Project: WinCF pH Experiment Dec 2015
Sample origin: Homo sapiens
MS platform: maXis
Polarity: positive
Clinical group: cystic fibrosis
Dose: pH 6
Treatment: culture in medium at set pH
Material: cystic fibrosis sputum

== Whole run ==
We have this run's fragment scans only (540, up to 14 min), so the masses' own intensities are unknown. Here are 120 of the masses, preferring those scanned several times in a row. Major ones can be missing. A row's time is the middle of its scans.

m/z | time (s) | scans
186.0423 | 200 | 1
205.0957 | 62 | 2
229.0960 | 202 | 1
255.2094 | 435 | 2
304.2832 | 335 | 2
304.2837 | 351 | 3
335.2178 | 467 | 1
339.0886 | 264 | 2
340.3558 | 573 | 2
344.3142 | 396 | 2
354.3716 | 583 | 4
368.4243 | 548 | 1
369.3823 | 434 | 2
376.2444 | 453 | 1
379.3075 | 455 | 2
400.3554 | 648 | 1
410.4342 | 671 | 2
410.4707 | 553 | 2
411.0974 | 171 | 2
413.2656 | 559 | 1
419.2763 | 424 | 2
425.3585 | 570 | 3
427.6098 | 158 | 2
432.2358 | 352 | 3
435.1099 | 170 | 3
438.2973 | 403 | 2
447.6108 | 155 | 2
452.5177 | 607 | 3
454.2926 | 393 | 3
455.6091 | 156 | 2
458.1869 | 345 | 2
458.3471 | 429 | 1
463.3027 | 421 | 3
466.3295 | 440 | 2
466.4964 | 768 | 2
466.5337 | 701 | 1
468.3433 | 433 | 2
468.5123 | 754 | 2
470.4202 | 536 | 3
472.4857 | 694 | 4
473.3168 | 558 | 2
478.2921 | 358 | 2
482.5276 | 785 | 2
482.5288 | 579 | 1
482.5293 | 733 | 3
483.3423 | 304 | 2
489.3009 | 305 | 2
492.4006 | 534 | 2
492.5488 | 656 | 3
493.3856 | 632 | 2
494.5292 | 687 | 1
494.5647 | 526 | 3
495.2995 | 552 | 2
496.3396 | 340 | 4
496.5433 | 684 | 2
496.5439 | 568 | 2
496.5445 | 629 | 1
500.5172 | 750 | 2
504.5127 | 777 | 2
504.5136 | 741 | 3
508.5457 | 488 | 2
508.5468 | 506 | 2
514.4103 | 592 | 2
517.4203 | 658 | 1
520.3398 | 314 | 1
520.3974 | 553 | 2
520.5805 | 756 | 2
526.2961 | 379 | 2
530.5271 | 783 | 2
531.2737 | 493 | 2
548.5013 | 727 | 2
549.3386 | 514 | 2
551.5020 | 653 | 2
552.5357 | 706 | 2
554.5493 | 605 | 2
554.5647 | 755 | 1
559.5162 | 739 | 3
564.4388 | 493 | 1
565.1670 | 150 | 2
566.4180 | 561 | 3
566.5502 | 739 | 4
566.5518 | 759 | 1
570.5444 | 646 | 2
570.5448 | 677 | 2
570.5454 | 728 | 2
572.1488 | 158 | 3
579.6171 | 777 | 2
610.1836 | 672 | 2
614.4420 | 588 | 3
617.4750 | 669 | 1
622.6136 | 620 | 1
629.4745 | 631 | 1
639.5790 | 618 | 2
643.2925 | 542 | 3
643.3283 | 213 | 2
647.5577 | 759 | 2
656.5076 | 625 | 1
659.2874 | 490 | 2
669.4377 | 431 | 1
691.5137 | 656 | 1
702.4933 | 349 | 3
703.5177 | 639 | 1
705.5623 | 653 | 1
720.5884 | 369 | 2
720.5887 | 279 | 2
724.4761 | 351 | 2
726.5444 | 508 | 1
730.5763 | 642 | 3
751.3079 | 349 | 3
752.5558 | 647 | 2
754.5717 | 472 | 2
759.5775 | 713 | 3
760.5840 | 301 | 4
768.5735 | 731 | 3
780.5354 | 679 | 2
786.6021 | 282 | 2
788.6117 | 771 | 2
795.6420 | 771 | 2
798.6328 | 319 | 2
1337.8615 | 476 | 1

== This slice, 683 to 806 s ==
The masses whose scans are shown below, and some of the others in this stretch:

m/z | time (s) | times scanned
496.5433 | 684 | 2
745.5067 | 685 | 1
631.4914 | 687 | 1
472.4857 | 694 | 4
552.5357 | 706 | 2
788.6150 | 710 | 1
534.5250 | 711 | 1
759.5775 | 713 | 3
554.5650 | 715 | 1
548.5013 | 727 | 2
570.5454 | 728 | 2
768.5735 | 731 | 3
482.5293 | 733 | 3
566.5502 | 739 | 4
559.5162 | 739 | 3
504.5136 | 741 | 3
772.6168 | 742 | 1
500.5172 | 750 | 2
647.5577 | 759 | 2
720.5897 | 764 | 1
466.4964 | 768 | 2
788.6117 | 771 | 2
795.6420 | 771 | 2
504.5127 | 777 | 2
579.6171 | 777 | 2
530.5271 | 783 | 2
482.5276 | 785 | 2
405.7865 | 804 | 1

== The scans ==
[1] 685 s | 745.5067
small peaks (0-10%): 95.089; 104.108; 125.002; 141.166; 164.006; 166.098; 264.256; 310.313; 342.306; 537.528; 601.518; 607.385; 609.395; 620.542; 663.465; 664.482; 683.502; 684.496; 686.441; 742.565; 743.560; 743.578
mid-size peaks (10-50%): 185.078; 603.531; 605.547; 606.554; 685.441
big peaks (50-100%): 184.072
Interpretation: Ion formula probably C39H74N2O9P+.
Assigned peaks:
  686.441: C36H65NO9P+
  685.441: C37H66O9P+
  684.496: C38H71NO7P+
  663.465: C34H68N2O8P+
  184.072: C5H15NO4P+
  104.108: C5H14NO+

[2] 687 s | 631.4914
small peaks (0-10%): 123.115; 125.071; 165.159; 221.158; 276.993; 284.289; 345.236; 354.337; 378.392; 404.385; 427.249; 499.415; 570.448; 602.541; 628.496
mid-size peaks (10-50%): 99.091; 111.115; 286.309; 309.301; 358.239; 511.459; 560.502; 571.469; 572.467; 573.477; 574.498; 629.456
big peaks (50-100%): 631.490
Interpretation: Losses from the precursor: C2H4O2 to 571.469. By mass alone: 111.115 C8H15+, 99.091 C5H11N2+.

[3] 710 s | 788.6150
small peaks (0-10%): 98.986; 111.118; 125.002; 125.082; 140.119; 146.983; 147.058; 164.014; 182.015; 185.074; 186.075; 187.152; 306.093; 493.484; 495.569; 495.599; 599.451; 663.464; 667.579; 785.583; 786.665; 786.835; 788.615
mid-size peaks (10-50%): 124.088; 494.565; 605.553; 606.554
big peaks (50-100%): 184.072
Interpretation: Probably PC 36:1, C44H86NO8P, as [M+H]+.
Assigned peaks:
  788.615: precursor
  605.553: C42H71NO+•
  494.565: C34H72N+
  184.072: C5H15NO4P+

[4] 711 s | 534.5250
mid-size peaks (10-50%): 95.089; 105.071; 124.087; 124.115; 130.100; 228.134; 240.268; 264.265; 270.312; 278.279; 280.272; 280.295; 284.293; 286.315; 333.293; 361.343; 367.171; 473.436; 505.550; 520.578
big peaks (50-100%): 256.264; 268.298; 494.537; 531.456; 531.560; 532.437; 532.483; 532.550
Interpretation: Ion formula probably C35H68NO2+. This scan alone may not settle the call. Some main peaks are unassigned, so the spectrum may be mixed.

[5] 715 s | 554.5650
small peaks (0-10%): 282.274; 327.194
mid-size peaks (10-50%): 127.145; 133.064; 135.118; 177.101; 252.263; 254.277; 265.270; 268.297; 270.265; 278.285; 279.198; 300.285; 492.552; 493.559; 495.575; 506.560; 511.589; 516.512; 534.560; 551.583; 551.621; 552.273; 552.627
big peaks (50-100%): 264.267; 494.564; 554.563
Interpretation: Losses from the precursor: HF to 534.560, CH4S to 506.560.

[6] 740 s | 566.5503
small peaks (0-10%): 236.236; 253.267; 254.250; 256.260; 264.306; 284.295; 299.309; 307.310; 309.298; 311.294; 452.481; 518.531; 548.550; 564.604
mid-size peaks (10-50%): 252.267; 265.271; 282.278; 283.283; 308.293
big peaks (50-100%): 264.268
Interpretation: ceramide; Cer 18:1;O2/18:0; C36H71NO3; [M+H]+.
Assigned peaks:
  311.294: C20H39O2+
  308.293: C20H38NO+
  284.295: C18H38NO+
  282.278: C18H36NO+
  264.268: C18H34N+
  252.267: C17H34N+
  236.236: C16H30N+

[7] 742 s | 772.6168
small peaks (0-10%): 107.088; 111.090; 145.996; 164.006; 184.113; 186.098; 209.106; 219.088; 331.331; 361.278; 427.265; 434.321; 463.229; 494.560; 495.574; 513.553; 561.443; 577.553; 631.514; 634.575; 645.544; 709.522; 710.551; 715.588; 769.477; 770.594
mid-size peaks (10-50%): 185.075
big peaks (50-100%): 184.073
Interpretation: Lipid: PC O-36:2 (C44H86NO7P, [M+H]+).
Assigned peaks:
  184.073: C5H15NO4P+

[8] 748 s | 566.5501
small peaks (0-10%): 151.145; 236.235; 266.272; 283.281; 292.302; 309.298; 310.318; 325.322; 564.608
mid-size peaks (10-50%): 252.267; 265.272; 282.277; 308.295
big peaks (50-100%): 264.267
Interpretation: Cer 18:1;O2/18:0, C36H71NO3, [M+H]+; ceramide by its class-specific fragments. Double-bond positions are not determined.
Assigned peaks:
  308.295: C20H38NO+
  282.277: C18H36NO+
  264.267: C18H34N+
  252.267: C17H34N+
  236.235: C16H30N+

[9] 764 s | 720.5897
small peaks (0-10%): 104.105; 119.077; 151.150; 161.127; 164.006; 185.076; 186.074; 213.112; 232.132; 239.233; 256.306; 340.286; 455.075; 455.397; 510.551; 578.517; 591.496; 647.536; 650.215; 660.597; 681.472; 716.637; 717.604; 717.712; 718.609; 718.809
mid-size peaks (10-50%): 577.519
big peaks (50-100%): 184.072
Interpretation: [M+H]+ of PC O-32:0, C40H82NO7P (rule-based lipid annotation).
Assigned peaks:
  577.519: C37H69O4+
  340.286: C20H38NO3+
  232.132: C14H18NO2+
  184.072: C5H15NO4P+

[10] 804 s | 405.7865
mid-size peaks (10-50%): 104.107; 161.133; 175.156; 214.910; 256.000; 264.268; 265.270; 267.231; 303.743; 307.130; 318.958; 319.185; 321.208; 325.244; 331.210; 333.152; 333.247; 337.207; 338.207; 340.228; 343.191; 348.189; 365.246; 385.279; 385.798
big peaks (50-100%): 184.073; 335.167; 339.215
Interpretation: By mass alone: 161.133 C12H17+, 104.107 C5H14NO+. Often a marker: 104.107 (choline); isomers are possible.

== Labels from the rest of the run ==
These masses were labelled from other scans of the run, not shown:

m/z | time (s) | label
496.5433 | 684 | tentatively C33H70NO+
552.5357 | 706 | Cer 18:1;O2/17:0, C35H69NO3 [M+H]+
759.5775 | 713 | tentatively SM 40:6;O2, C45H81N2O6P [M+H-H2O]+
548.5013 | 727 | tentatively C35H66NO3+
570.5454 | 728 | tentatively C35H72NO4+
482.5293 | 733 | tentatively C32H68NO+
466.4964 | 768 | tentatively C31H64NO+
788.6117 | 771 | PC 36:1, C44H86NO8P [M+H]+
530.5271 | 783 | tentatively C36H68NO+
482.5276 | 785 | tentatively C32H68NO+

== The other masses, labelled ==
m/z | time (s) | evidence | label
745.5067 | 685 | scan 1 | tentatively C39H74N2O9P+
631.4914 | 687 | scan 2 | unlabelled
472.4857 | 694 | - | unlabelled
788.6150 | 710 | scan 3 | likely PC 36:1, C44H86NO8P [M+H]+
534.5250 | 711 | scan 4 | tentatively C35H68NO2+ (the spectrum may be mixed)
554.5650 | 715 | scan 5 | unlabelled
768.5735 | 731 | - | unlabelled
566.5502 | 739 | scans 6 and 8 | Cer 18:1;O2/18:0, C36H71NO3 [M+H]+
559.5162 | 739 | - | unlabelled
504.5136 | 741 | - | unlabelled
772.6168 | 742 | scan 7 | PC O-36:2, C44H86NO7P [M+H]+
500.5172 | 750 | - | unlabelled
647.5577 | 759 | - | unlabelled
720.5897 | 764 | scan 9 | PC O-32:0, C40H82NO7P [M+H]+
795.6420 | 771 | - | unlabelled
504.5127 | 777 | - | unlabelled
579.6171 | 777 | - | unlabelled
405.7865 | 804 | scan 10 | unlabelled